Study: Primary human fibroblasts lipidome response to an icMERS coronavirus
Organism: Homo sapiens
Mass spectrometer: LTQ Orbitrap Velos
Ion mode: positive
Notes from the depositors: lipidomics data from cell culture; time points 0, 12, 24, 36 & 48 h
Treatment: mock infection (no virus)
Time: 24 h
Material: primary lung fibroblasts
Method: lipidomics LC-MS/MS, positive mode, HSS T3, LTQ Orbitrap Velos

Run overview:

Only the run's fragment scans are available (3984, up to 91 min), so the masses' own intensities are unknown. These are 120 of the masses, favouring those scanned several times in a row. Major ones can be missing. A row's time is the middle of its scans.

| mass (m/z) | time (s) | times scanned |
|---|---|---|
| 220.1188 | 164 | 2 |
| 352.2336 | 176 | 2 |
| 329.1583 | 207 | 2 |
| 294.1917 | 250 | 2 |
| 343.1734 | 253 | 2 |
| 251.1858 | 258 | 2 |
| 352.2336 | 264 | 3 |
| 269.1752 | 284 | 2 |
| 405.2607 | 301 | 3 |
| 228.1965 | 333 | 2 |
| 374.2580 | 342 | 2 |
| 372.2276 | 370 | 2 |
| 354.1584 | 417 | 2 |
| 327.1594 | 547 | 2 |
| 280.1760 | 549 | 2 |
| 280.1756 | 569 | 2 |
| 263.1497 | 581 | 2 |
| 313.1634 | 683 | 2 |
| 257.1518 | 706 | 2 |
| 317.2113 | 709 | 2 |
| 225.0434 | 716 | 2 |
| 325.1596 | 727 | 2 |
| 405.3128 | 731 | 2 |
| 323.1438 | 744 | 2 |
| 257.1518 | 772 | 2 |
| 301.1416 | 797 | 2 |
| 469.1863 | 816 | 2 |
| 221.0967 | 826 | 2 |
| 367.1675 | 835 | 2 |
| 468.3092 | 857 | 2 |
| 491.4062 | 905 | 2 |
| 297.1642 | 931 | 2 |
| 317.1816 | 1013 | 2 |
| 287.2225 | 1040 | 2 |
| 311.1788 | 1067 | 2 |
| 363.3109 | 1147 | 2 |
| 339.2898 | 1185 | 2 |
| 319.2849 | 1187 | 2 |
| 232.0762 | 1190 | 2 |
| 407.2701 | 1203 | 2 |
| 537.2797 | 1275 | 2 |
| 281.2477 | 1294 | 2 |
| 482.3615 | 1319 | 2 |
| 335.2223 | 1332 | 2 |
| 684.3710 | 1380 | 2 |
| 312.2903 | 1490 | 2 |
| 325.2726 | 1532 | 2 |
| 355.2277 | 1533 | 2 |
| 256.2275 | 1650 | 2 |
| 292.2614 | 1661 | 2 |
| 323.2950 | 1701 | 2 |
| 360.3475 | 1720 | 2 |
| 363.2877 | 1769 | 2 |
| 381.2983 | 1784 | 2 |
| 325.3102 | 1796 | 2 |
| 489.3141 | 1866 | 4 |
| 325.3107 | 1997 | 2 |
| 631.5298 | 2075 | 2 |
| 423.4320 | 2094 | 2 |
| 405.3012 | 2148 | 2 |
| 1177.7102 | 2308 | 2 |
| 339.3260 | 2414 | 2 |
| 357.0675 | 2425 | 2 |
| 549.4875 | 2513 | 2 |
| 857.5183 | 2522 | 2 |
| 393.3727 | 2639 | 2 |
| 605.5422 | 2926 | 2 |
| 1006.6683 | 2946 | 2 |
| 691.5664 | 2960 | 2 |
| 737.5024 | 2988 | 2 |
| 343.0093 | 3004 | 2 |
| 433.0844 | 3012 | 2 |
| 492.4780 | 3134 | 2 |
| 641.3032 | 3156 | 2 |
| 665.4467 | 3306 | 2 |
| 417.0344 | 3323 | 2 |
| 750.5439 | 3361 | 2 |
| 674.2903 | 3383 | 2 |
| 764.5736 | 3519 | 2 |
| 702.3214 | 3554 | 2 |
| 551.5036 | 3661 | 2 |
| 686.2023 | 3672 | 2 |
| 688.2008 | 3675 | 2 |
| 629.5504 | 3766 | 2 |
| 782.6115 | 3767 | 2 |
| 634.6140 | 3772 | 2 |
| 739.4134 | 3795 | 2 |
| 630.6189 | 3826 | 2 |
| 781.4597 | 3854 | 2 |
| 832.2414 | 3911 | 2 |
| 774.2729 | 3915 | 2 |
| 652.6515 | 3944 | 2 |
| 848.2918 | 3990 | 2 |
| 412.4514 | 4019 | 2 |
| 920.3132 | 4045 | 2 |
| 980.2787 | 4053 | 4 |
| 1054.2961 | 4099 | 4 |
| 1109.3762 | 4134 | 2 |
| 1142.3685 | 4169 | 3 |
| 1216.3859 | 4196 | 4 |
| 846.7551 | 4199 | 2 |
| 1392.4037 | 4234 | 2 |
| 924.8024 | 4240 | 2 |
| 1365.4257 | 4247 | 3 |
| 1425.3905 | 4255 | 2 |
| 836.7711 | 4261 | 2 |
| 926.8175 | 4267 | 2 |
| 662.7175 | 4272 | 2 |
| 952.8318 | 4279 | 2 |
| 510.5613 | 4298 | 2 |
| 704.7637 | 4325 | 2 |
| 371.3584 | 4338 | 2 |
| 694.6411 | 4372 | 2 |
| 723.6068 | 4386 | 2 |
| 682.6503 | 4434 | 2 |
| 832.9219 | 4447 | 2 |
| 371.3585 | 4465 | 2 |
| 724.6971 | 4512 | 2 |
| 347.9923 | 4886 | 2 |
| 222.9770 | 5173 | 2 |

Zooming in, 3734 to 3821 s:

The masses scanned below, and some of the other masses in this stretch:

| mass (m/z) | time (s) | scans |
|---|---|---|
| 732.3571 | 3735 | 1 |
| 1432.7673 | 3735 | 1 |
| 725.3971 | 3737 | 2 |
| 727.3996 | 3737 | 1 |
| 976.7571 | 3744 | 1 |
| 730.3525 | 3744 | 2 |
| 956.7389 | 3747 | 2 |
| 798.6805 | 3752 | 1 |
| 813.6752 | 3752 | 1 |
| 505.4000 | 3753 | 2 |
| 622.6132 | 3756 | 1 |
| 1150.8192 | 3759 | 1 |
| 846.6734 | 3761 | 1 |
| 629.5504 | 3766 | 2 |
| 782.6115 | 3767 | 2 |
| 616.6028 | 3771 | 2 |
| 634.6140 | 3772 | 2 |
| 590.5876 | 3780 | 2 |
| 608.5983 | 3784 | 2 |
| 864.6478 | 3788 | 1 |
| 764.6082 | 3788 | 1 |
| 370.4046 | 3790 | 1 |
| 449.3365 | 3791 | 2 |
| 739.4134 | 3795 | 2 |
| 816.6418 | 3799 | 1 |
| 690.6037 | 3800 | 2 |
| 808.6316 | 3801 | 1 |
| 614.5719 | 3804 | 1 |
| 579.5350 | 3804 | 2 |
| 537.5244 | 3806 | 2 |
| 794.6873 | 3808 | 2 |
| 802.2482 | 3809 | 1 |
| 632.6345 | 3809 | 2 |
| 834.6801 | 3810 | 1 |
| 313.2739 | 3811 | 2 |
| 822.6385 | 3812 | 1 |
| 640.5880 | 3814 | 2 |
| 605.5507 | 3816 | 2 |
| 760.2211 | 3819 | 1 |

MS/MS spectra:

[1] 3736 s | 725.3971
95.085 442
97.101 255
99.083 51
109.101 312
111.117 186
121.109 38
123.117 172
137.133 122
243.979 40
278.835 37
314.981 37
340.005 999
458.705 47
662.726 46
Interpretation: Low-mass fragments fit 137.133 C10H17+, 123.117 C9H15+, 111.117 C8H15+, 109.101 C8H13+, 97.101 C7H13+, 95.085 C7H11+. No confident formula. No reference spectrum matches.

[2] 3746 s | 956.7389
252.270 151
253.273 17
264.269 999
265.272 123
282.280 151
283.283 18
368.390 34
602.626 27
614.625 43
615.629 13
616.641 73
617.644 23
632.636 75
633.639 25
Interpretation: Tentatively the lipid Hex2Cer 42:1;O2 (C54H103NO13, [M+H-H2O]+).
Peaks: 632.636 C42H82NO2+ | 616.641 C42H82NO+ | 614.625 C42H80NO+ | 282.280 C18H36NO+ | 264.269 C18H34N+ | 252.270 C17H34N+

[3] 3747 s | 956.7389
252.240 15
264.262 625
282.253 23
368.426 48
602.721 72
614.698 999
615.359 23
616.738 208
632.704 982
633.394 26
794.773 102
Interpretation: Ion formula probably C54H102NO12+. A better scan would help confirm this.

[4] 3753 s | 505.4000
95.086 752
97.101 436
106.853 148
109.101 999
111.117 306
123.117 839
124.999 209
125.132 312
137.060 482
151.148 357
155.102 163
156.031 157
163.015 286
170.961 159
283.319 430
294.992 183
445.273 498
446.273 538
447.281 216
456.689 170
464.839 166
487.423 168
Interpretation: Ion formula probably C30H53N2O4+. A better scan would help confirm this.
Peaks: 151.148 C11H19+ | 137.060 C8H9O2+ | 125.132 C9H17+ | 124.999 C4HN2O3+ | 123.117 C9H15+ | 111.117 C8H15+ | 109.101 C8H13+ | 97.101 C7H13+ | 95.086 C7H11+

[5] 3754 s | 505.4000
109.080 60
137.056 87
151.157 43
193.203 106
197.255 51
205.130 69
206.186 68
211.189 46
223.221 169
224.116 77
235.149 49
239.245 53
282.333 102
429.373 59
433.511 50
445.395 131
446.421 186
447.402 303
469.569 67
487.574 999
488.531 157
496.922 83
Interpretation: Ion formula probably C30H53N2O4+. A better scan would help confirm this. Some main peaks are unassigned, so the spectrum may be mixed.

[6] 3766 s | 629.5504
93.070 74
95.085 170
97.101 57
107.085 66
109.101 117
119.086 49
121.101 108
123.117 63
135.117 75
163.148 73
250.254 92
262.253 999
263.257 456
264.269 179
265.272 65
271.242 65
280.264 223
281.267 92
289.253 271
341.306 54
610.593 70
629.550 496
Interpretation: Low-mass fragments fit 163.148 C12H19+, 135.117 C10H15+, 123.117 C9H15+, 121.101 C9H13+, 109.101 C8H13+, 107.085 C8H11+, 97.101 C7H13+, 95.085 C7H11+, 93.070 C7H9+. No confident formula. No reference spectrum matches.

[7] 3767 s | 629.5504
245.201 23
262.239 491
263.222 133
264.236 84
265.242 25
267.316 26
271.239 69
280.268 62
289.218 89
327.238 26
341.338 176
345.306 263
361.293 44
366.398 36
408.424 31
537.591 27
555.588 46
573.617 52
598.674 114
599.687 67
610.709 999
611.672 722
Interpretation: Ion formula probably C41H73O4+. Some main peaks are unassigned, so the spectrum may be mixed.

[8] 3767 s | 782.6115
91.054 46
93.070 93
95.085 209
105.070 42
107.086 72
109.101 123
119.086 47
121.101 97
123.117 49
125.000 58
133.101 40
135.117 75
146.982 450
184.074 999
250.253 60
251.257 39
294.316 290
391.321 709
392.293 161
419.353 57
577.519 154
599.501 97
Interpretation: The ion is C45H85NO7P+.
Peaks: 577.519 C37H69O4+ | 419.353 C27H47O3+ | 392.293 C20H43NO4P+ | 391.321 C25H43O3+ | 294.316 C20H40N+ | 250.253 C17H32N+ | 184.074 C5H15NO4P+ | 135.117 C10H15+ | 133.101 C10H13+ | 125.000 C2H6O4P+ | 123.117 C9H15+ | 121.101 C9H13+ | 119.086 C9H11+ | 109.101 C8H13+ | 107.086 C8H11+ | 105.070 C8H9+ | 95.085 C7H11+ | 93.070 C7H9+ | 91.054 C7H7+

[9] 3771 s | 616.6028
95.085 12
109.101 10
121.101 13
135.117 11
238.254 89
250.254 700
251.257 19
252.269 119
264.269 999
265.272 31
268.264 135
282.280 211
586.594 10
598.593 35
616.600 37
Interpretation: The ion is C41H78NO2+.
Peaks: 616.600 C41H78NO2+ precursor | 282.280 C18H36NO+ | 268.264 C17H34NO+ | 264.269 C18H34N+ | 252.269 C17H34N+ | 250.254 C17H32N+ | 238.254 C16H32N+

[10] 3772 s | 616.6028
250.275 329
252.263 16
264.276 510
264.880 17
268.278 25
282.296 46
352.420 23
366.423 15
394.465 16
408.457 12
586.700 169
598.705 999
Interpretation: The ion is C41H78NO2+. A better scan would help confirm this. Some main peaks are unassigned, so the spectrum may be mixed.

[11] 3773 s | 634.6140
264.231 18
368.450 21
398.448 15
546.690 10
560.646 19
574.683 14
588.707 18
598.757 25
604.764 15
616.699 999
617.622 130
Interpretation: The ion is C41H80NO3+. A better scan would help confirm this. Some main peaks are unassigned, so the spectrum may be mixed.

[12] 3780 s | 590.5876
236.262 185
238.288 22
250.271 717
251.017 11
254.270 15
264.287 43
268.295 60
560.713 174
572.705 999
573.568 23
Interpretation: The ion is C39H76NO2+. A better scan would help confirm this. Some main peaks are unassigned, so the spectrum may be mixed.

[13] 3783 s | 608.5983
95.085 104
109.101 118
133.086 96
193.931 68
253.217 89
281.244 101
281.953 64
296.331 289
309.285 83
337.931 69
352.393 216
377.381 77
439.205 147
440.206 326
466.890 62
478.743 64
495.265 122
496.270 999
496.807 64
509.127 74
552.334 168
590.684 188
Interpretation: Ion formula probably C39H78NO3+.

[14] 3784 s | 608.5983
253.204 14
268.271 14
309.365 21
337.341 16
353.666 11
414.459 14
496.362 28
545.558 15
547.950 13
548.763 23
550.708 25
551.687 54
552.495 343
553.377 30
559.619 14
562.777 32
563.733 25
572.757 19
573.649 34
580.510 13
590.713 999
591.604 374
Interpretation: Ion formula probably C39H78NO3+. Another ion of the same compound would help confirm this. Some main peaks are unassigned, so the spectrum may be mixed.

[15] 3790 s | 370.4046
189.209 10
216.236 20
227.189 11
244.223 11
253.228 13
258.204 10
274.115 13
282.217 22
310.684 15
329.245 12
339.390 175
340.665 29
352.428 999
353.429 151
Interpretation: Ion formula probably C24H52NO+. A better scan would help confirm this. Some main peaks are unassigned, so the spectrum may be mixed.

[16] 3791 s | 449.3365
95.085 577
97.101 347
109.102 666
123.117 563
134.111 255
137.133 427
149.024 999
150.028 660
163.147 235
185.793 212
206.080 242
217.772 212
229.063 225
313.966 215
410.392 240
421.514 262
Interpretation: Low-mass fragments fit 137.133 C10H17+, 123.117 C9H15+, 109.102 C8H13+, 97.101 C7H13+, 95.085 C7H11+. No confident formula. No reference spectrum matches.

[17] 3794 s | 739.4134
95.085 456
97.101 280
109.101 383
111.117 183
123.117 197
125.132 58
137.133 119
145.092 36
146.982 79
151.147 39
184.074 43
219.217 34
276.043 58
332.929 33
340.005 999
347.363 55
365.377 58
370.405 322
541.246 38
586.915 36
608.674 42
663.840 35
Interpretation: Low-mass fragments fit 137.133 C10H17+, 125.132 C9H17+, 123.117 C9H15+, 111.117 C8H15+, 109.101 C8H13+, 97.101 C7H13+, 95.085 C7H11+. No confident formula. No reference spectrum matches.

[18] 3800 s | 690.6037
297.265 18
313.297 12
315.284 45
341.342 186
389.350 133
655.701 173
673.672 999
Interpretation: Likely inorganic or metal-containing ion.

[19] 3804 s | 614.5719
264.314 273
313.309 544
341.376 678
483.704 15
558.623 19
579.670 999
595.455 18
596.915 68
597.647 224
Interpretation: The ion is C37H76NO5+. A better scan would help confirm this. Some main peaks are unassigned, so the spectrum may be mixed.

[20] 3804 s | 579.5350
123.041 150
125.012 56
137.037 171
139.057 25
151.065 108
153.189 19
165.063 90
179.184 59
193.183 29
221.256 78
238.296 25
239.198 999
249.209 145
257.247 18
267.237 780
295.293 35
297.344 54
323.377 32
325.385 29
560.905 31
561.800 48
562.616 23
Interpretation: The ion is C37H71O4+. A better scan would help confirm this.

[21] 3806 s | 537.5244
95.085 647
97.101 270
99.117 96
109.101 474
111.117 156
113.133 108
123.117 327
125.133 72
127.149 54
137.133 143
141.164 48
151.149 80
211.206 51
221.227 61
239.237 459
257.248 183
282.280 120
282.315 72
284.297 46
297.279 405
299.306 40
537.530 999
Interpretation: Ranked ion formulas (unconfirmed): C35H69O3+, score 0.83. The first would be C35H68O3 as [M+H]+. Assuming C35H69O3+: peaks explained: 297.279 C19H37O2+, 257.248 C16H33O2+, 239.237 C16H31O+, 221.227 C16H29+, 211.206 C14H27O+, 151.149 C11H19+, 141.164 C10H21+, 137.133 C10H17+, 127.149 C9H19+, 125.133 C9H17+, 123.117 C9H15+, 113.133 C8H17+, 111.117 C8H15+, 109.101 C8H13+, 99.117 C7H15+, 97.101 C7H13+, 95.085 C7H11+. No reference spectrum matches.

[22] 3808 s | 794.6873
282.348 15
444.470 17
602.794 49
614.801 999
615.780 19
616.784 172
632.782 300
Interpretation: The ion is C48H92NO7+. A better scan would help confirm this. Some main peaks are unassigned, so the spectrum may be mixed.

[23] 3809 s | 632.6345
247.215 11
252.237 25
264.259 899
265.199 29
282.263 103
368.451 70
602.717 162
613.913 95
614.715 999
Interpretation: The ion is C42H82NO2+. A better scan would help confirm this. Some main peaks are unassigned, so the spectrum may be mixed.

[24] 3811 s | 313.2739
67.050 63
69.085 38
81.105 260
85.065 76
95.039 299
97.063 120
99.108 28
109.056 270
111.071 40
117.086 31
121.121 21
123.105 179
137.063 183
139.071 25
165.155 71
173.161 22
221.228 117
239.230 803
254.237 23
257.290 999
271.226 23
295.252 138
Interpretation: Ion formula probably C19H37O3+. A better scan would help confirm this. Some main peaks are unassigned, so the spectrum may be mixed.

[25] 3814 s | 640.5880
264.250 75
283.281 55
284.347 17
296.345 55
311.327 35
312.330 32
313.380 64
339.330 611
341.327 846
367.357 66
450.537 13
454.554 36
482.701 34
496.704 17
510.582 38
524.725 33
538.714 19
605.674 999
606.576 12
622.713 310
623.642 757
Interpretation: Ion formula probably C39H78NO5+. Some main peaks are unassigned, so the spectrum may be mixed.

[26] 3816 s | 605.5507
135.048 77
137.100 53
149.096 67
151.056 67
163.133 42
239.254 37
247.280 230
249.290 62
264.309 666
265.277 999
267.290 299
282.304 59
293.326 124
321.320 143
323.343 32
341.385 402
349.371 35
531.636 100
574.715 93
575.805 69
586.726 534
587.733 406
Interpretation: The ion is C39H73O4+. A better scan would help confirm this. Some main peaks are unassigned, so the spectrum may be mixed.

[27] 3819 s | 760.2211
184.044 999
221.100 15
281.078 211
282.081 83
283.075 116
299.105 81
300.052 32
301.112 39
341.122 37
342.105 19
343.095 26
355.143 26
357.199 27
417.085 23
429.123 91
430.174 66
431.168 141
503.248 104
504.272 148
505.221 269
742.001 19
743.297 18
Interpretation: Likely siloxane background ion. A better scan would help confirm this.

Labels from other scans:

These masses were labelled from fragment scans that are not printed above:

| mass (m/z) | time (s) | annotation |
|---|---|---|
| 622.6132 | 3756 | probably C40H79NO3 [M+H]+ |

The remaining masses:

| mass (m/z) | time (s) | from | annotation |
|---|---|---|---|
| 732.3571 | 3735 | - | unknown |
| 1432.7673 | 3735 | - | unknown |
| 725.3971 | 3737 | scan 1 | unknown |
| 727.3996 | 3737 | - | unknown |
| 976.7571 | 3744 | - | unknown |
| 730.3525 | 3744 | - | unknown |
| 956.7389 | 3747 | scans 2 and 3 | tentatively Hex2Cer 42:1;O2, C54H103NO13 [M+H-H2O]+ |
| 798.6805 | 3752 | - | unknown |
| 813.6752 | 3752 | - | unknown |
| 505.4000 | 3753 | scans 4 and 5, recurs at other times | tentatively C30H53N2O4+ (perhaps background, or a peak's tail) |
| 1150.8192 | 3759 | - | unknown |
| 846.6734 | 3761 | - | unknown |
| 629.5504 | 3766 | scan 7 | tentatively C41H73O4+ (the spectrum may be mixed) |
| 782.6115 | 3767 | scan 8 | C45H85NO7P+ |
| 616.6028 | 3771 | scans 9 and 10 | C41H78NO2+ |
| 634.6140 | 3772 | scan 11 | probably C41H80NO3+ (the spectrum may be mixed) |
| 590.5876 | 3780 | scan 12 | probably C39H76NO2+ (the spectrum may be mixed) |
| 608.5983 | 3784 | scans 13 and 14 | tentatively C39H78NO3+ |
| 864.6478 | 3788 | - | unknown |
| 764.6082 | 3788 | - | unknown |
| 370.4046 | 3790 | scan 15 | tentatively C24H52NO+ (the spectrum may be mixed) |
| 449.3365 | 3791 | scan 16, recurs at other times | unknown (perhaps background, or a peak's tail) |
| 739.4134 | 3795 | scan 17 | unknown |
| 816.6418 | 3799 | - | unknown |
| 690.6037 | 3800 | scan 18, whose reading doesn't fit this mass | unknown |
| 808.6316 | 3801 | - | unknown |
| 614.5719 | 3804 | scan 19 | probably C37H76NO5+ (the spectrum may be mixed) |
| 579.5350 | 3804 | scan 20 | probably C37H71O4+ |
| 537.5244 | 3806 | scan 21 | unknown |
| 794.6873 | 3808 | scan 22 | probably C48H92NO7+ (the spectrum may be mixed) |
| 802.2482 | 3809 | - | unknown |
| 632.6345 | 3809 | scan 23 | probably C42H82NO2+ (the spectrum may be mixed) |
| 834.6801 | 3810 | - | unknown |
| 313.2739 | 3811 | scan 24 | tentatively C19H37O3+ (the spectrum may be mixed) |
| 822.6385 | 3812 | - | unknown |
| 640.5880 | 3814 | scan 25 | tentatively C39H78NO5+ (the spectrum may be mixed) |
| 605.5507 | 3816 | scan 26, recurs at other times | probably C39H73O4+ (the spectrum may be mixed) (perhaps background, or a peak's tail) |
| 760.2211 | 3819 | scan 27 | probably a siloxane background ion |